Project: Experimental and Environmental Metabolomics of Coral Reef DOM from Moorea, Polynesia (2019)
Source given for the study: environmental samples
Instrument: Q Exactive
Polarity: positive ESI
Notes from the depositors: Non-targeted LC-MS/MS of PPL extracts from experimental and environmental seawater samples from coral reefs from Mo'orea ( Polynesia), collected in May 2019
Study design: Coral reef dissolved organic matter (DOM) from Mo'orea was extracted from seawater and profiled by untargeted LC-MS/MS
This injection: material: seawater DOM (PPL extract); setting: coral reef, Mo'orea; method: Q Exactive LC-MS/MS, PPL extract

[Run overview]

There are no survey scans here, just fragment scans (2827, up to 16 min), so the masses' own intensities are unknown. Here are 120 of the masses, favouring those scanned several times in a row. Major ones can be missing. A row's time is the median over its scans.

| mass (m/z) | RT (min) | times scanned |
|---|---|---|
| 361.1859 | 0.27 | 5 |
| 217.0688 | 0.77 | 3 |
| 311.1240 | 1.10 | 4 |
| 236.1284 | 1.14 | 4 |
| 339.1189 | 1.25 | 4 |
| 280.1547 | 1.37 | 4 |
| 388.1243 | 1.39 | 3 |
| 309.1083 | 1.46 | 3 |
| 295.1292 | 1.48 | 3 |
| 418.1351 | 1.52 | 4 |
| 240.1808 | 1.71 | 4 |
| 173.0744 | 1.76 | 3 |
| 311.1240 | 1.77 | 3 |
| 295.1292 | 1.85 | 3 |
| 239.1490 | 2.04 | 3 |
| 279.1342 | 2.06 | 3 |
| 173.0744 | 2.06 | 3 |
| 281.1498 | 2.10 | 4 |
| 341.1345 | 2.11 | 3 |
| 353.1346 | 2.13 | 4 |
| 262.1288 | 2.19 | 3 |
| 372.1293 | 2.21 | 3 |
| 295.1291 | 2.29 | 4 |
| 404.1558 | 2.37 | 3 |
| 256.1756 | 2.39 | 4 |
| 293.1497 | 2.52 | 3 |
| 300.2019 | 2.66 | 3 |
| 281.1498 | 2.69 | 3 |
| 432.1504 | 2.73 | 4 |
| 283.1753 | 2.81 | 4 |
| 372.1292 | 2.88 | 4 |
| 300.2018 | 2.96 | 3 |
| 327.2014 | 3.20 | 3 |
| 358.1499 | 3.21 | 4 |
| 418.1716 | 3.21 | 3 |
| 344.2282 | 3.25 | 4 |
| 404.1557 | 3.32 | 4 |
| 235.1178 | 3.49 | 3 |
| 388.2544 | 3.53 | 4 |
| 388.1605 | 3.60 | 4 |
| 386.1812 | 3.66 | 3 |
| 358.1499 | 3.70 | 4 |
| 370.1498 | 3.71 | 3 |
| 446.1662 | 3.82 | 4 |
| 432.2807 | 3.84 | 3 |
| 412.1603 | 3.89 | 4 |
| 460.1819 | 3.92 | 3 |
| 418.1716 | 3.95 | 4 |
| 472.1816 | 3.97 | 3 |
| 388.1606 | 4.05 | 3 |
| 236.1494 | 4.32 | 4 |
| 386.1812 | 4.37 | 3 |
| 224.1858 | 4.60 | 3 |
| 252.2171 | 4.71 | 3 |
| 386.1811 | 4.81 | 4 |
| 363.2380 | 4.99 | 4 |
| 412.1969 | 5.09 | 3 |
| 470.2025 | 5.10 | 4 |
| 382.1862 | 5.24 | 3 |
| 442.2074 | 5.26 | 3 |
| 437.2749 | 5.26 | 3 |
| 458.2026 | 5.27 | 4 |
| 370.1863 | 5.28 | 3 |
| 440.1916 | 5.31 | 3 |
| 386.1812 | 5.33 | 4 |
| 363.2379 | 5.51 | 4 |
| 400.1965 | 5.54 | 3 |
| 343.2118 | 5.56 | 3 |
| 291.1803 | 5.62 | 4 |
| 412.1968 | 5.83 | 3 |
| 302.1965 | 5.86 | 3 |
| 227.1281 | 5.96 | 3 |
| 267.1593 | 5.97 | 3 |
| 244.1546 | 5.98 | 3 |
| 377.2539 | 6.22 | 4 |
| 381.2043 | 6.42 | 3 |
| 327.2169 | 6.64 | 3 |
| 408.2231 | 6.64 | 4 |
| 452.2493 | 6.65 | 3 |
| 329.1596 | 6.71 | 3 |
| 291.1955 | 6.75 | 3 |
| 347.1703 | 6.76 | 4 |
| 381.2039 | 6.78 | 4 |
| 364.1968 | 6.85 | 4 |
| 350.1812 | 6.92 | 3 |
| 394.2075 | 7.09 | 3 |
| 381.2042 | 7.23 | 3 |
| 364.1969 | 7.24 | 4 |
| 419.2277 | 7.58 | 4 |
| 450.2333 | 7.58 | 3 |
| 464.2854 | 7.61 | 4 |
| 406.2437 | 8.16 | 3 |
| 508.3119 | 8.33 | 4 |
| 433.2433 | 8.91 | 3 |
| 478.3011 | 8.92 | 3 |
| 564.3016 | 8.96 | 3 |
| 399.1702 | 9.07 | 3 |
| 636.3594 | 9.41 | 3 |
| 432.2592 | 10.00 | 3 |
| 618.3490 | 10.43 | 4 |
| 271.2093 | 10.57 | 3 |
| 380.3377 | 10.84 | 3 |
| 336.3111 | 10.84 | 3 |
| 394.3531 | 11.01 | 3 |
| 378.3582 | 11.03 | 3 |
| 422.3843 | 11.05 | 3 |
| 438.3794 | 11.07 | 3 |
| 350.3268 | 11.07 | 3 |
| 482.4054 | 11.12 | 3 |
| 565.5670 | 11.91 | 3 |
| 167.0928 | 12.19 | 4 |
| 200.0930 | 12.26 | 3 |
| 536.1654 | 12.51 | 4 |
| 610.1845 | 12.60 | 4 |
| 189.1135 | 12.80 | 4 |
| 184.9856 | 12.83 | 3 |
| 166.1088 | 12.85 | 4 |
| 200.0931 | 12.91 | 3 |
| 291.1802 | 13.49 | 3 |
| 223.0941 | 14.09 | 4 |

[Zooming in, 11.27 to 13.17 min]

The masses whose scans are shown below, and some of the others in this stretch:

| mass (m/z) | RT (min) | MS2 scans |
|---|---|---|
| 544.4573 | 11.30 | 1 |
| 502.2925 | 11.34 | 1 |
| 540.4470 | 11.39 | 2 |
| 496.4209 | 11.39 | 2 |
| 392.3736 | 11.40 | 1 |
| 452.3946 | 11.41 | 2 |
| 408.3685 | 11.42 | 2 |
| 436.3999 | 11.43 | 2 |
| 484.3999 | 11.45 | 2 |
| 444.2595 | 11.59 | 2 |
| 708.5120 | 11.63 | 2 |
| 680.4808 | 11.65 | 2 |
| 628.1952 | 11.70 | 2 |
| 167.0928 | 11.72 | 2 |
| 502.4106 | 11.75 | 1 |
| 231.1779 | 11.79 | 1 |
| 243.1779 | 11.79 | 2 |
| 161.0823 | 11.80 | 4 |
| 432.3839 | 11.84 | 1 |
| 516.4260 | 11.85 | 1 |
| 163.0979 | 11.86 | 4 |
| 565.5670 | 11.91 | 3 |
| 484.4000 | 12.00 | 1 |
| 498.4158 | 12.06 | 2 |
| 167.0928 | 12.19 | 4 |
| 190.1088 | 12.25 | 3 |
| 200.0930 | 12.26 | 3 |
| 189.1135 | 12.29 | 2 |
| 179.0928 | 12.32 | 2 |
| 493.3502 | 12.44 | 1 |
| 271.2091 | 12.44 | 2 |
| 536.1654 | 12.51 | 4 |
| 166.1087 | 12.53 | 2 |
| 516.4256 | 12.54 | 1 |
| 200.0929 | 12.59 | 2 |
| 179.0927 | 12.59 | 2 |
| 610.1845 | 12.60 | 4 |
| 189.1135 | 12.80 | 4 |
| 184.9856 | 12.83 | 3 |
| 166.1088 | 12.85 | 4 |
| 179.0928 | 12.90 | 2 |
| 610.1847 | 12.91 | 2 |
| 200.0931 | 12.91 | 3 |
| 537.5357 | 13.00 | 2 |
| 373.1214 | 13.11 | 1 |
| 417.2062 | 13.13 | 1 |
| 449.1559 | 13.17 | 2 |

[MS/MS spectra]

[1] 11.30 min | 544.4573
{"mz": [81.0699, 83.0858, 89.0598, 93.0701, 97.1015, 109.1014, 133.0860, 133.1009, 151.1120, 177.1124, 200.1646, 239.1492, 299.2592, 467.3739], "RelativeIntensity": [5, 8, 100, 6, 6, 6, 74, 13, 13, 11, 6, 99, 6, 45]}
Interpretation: C31H62NO6+; most likely C31H58O6 as [M+NH4]+. No structure assigned. (p = 0.72).
Fragment ions:
  m/z 467.3739 C28H51O5+
  m/z 299.2592 C18H35O3+
  m/z 239.1492 C10H23O6+
  m/z 200.1646 C11H22NO2+
  m/z 151.1120 C10H15O+
  m/z 133.1009 C10H13+
  m/z 109.1014 C8H13+
  m/z 97.1015 C7H13+
  m/z 93.0701 C7H9+
  m/z 83.0858 C6H11+
  m/z 81.0699 C6H9+

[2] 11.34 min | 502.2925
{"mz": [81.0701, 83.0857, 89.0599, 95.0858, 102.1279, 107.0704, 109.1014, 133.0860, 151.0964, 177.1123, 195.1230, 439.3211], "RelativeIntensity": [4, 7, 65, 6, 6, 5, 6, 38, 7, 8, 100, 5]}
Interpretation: Small ions: 151.0964 C6H15O4+, 133.0860 C6H13O3+, 109.1014 C8H13+, 107.0704 C4H11O3+, 102.1279 C6H16N+, 95.0858 C7H11+, 89.0599 C4H9O2+, 83.0857 C6H11+. Often a marker: 133.0860 (polyethylene glycol unit), 89.0599 (polyethylene glycol unit); isomers are possible. Formula candidates: C25H45NO7P+ 0.47. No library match.

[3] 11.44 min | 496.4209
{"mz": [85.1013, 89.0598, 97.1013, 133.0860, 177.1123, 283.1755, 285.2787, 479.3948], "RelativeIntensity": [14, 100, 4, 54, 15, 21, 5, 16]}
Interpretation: C26H58NO7+; most likely C26H54O7 as [M+NH4]+. No structure assigned. (p = 1.00). Likely class: Organooxygen compounds.
Fragment ions:
  m/z 479.3948 C26H55O7+ (loss of NH3)
  m/z 283.1755 C12H27O7+
  m/z 97.1013 C7H13+
  m/z 85.1013 C6H13+
Chance of each structure for C26H54O7 [M+NH4]+:
  3,6,9,12,15,18-Hexaoxadotriacontan-1-ol, CCCCCCCCCCCCCCOCCOCCOCCOCCOCCOCCO, p=57%
  other, p=43%

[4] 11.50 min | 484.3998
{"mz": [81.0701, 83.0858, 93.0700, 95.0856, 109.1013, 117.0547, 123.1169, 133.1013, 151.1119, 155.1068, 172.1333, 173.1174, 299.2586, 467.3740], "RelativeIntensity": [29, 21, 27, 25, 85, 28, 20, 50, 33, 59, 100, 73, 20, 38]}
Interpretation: Best ion formula, uncertain: C28H54NO5+. (p = 0.90).
Fragment ions:
  m/z 467.3740 C28H51O5+ (loss of NH3)
  m/z 299.2586 C18H35O3+
  m/z 173.1174 C9H17O3+
  m/z 172.1333 C9H18NO2+
  m/z 155.1068 C9H15O2+
  m/z 151.1119 C10H15O+
  m/z 133.1013 C10H13+
  m/z 123.1169 C9H15+
  m/z 117.0547 C5H9O3+
  m/z 109.1013 C8H13+
  m/z 95.0856 C7H11+
  m/z 93.0700 C7H9+
  m/z 83.0858 C6H11+
  m/z 81.0701 C6H9+

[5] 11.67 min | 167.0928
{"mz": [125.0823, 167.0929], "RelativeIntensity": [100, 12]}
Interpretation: C7H11N4O+; most likely C7H10N4O as [M+H]+. No structure assigned. (p = 0.94). Likely class: Organonitrogen compounds.
Fragment ions:
  m/z 167.0929 C7H11N4O+ (precursor)
  m/z 125.0823 C5H9N4+ (loss of C2H2O)
Chance of each structure for C7H10N4O [M+H]+:
  CC(=O)Nc1nc(C)nc(C)n1 (in silico), p=6%
  CC(=O)Nc1nnc(C)c(C)n1 (in silico), p=5%
  N-[6-(methylamino)pyrimidin-4-yl]acetamide, CNc1cc(NC(C)=O)ncn1, p=4%
  other, p=85%

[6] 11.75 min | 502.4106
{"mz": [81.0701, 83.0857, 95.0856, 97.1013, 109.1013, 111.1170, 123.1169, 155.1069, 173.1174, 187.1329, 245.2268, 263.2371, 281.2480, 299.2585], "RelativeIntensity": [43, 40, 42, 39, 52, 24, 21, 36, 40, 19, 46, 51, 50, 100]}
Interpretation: Ion formula C28H56NO6+; adduct and structure open. (p = 0.95).
Fragment ions:
  m/z 299.2585 C18H35O3+
  m/z 281.2480 C18H33O2+
  m/z 263.2371 C18H31O+
  m/z 245.2268 C18H29+
  m/z 187.1329 C10H19O3+
  m/z 173.1174 C9H17O3+
  m/z 155.1069 C9H15O2+
  m/z 123.1169 C9H15+
  m/z 111.1170 C8H15+
  m/z 109.1013 C8H13+
  m/z 97.1013 C7H13+
  m/z 95.0856 C7H11+
  m/z 83.0857 C6H11+
  m/z 81.0701 C6H9+

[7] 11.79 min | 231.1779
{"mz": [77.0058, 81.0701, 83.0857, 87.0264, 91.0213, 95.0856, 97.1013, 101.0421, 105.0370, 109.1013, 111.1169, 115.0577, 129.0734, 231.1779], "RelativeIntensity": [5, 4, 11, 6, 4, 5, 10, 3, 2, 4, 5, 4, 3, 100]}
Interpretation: C13H27OS+; most likely C13H26OS as [M+H]+. No structure assigned. (p = 0.96).
Fragment ions:
  m/z 231.1779 C13H27OS+ (precursor)
  m/z 129.0734 C7H13S+
  m/z 115.0577 C6H11S+
  m/z 111.1169 C8H15+
  m/z 109.1013 C8H13+
  m/z 105.0370 C4H9OS+
  m/z 101.0421 C5H9S+
  m/z 97.1013 C7H13+
  m/z 95.0856 C7H11+
  m/z 91.0213 C3H7OS+
  m/z 87.0264 C4H7S+
  m/z 83.0857 C6H11+
  m/z 81.0701 C6H9+
  m/z 77.0058 C2H5OS+

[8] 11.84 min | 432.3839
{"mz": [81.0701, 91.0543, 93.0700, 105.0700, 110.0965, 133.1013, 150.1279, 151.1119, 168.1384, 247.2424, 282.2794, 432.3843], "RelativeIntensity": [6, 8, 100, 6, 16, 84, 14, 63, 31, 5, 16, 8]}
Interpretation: C28H50NO2+; most likely C28H49NO2 as [M+H]+. No structure assigned. (p = 0.77).
Fragment ions:
  m/z 432.3843 C28H50NO2+ (precursor)
  m/z 282.2794 C18H36NO+
  m/z 247.2424 C18H31+
  m/z 168.1384 C10H18NO+
  m/z 151.1119 C10H15O+
  m/z 150.1279 C10H16N+
  m/z 133.1013 C10H13+
  m/z 110.0965 C7H12N+
  m/z 105.0700 C8H9+
  m/z 93.0700 C7H9+
  m/z 91.0543 C7H7+
  m/z 81.0701 C6H9+

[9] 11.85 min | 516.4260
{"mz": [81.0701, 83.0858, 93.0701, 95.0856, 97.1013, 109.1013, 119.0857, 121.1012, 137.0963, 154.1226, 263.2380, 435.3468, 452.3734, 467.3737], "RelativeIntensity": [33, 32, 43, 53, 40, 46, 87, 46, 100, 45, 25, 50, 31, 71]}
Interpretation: Best ion formula, uncertain: C29H58NO6+. (p = 0.84).
Fragment ions:
  m/z 467.3737 C28H51O5+
  m/z 452.3734 C27H50NO4+
  m/z 435.3468 C27H47O4+
  m/z 263.2380 C18H31O+
  m/z 154.1226 C9H16NO+
  m/z 137.0963 C9H13O+
  m/z 121.1012 C9H13+
  m/z 119.0857 C9H11+
  m/z 109.1013 C8H13+
  m/z 97.1013 C7H13+
  m/z 95.0856 C7H11+
  m/z 93.0701 C7H9+
  m/z 83.0858 C6H11+
  m/z 81.0701 C6H9+

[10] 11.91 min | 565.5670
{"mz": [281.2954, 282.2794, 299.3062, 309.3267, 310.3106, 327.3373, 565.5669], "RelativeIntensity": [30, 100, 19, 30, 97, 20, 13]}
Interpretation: Ion formula C36H73N2O2+; adduct and structure open. (p = 1.00). Likely class: Fatty Acyls.
Fragment ions:
  m/z 565.5669 C36H73N2O2+ (precursor)
  m/z 327.3373 C20H43N2O+
  m/z 310.3106 C20H40NO+
  m/z 309.3267 C20H41N2+
  m/z 299.3062 C18H39N2O+
  m/z 282.2794 C18H36NO+
  m/z 281.2954 C18H37N2+

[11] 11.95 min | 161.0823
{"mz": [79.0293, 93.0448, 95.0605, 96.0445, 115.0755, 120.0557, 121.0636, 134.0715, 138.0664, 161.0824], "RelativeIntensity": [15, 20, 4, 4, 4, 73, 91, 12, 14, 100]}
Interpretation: Ion formula C8H9N4+; adduct and structure open. (p = 1.00).
Fragment ions:
  m/z 161.0824 C8H9N4+ (precursor)
  m/z 134.0715 C7H8N3+ (loss of HCN)
  m/z 121.0636 C6H7N3+•
  m/z 120.0557 C6H6N3+ (loss of C2H3N)
  m/z 95.0605 C5H7N2+ (loss of C3H2N2)
  m/z 93.0448 C5H5N2+ (loss of C3H4N2)
  m/z 79.0293 C4H3N2+ (loss of C4H6N2)

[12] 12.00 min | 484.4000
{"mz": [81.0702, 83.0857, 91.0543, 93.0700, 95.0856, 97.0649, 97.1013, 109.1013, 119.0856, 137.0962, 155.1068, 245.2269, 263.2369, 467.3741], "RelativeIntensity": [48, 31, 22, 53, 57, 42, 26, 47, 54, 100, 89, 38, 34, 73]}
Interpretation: Ion formula C28H54NO5+; adduct and structure open. (p = 0.91).
Fragment ions:
  m/z 467.3741 C28H51O5+ (loss of NH3)
  m/z 263.2369 C18H31O+
  m/z 245.2269 C18H29+
  m/z 155.1068 C9H15O2+
  m/z 137.0962 C9H13O+
  m/z 119.0856 C9H11+
  m/z 109.1013 C8H13+
  m/z 97.1013 C7H13+
  m/z 97.0649 C6H9O+
  m/z 95.0856 C7H11+
  m/z 93.0700 C7H9+
  m/z 91.0543 C7H7+
  m/z 83.0857 C6H11+
  m/z 81.0702 C6H9+

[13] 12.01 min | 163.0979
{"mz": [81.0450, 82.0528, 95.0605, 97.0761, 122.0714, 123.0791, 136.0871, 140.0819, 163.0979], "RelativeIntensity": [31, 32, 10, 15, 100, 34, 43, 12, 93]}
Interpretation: Ion formula C8H11N4+; adduct and structure open. (p = 1.00).
Fragment ions:
  m/z 163.0979 C8H11N4+ (precursor)
  m/z 136.0871 C7H10N3+ (loss of HCN)
  m/z 123.0791 C6H9N3+•
  m/z 122.0714 C6H8N3+ (loss of C2H3N)
  m/z 97.0761 C5H9N2+ (loss of C3H2N2)
  m/z 95.0605 C5H7N2+ (loss of C3H4N2)
  m/z 81.0450 C4H5N2+ (loss of C4H6N2)

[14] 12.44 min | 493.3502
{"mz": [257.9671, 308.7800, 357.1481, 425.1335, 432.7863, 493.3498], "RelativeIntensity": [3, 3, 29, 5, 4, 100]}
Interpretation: Ion formula C27H50NaO6+; adduct and structure open. This ion alone may not settle the call.

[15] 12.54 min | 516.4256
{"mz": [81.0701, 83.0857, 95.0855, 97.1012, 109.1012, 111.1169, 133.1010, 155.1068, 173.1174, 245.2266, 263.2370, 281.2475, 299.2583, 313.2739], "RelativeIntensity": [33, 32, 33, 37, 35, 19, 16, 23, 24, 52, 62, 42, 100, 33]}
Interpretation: C29H58NO6+; most likely C29H54O6 as [M+NH4]+. No structure assigned. A better scan would help confirm this. (p = 0.90).
Fragment ions:
  m/z 313.2739 C19H37O3+
  m/z 299.2583 C18H35O3+
  m/z 281.2475 C18H33O2+
  m/z 263.2370 C18H31O+
  m/z 245.2266 C18H29+
  m/z 173.1174 C9H17O3+
  m/z 155.1068 C9H15O2+
  m/z 133.1010 C10H13+
  m/z 111.1169 C8H15+
  m/z 109.1012 C8H13+
  m/z 97.1012 C7H13+
  m/z 95.0855 C7H11+
  m/z 83.0857 C6H11+
  m/z 81.0701 C6H9+

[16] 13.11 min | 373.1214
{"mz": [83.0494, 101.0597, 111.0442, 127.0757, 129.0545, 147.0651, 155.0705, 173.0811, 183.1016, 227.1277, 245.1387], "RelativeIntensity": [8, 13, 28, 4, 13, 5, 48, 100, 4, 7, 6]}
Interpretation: Small ions: 173.0811 C8H13O4+, 155.0705 C8H11O3+, 147.0651 C6H11O4+, 111.0442 C6H7O2+, 101.0597 C5H9O2+, 83.0494 C5H7O+. Formula candidates: C19H21N2O4S+ 0.44; C20H22O5P+ 0.15. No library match.

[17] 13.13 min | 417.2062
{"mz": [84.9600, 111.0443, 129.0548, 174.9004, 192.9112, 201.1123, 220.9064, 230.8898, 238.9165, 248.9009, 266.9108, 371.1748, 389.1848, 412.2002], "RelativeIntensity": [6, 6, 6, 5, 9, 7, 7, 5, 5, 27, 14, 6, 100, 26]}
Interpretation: Small ions: 111.0443 C6H7O2+. Formula: undetermined. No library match.

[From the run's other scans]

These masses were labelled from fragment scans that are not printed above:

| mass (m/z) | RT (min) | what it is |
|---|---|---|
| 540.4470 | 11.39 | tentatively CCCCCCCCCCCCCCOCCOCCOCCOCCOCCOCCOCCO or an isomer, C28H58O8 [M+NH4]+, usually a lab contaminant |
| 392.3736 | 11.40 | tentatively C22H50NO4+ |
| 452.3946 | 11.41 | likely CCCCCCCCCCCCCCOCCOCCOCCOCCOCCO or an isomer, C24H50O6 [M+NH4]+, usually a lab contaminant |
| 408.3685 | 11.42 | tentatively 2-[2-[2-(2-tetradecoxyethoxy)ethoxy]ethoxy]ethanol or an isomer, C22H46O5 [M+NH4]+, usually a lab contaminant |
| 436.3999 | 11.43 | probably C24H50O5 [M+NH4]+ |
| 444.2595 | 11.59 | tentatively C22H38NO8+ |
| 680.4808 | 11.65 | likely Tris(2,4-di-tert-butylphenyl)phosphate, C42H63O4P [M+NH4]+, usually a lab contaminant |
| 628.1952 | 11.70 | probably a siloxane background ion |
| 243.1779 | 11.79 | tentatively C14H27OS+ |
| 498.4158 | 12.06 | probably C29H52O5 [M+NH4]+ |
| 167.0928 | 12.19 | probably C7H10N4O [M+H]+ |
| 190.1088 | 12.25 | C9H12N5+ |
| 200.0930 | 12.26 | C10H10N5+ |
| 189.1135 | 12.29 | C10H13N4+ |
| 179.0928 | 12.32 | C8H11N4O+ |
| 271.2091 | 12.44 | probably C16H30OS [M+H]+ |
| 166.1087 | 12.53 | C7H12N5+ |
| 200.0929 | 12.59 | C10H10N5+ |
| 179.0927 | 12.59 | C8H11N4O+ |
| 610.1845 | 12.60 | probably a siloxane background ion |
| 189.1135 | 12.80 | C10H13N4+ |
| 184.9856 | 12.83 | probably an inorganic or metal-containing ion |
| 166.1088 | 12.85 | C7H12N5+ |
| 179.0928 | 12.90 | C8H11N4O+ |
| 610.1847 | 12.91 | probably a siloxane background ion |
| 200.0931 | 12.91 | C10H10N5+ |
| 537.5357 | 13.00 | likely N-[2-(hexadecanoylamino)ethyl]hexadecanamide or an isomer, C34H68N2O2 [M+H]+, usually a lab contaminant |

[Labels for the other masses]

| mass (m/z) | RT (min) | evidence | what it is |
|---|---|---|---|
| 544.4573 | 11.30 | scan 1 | probably C31H58O6 [M+NH4]+ |
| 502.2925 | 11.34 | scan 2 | unknown |
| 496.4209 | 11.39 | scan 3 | probably C26H54O7 [M+NH4]+, in a PEG-type series, so probably a contaminant |
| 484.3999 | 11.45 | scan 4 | tentatively C28H54NO5+ |
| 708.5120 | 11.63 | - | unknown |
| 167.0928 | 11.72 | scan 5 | probably C7H10N4O [M+H]+ |
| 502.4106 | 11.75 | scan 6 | C28H56NO6+ |
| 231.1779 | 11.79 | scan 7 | probably C13H26OS [M+H]+ |
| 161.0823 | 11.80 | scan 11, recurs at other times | C8H9N4+ (perhaps background, or a peak's tail) |
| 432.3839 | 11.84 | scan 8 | probably C28H49NO2 [M+H]+ |
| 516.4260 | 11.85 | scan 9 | tentatively C29H58NO6+ |
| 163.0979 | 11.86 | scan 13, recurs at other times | C8H11N4+ (perhaps background, or a peak's tail) |
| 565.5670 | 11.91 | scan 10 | C36H73N2O2+ |
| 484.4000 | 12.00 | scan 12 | C28H54NO5+ |
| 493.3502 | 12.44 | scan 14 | probably C27H50NaO6+ |
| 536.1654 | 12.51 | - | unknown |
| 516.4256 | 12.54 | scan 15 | probably C29H54O6 [M+NH4]+ |
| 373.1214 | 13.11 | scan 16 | unknown |
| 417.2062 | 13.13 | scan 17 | unknown |
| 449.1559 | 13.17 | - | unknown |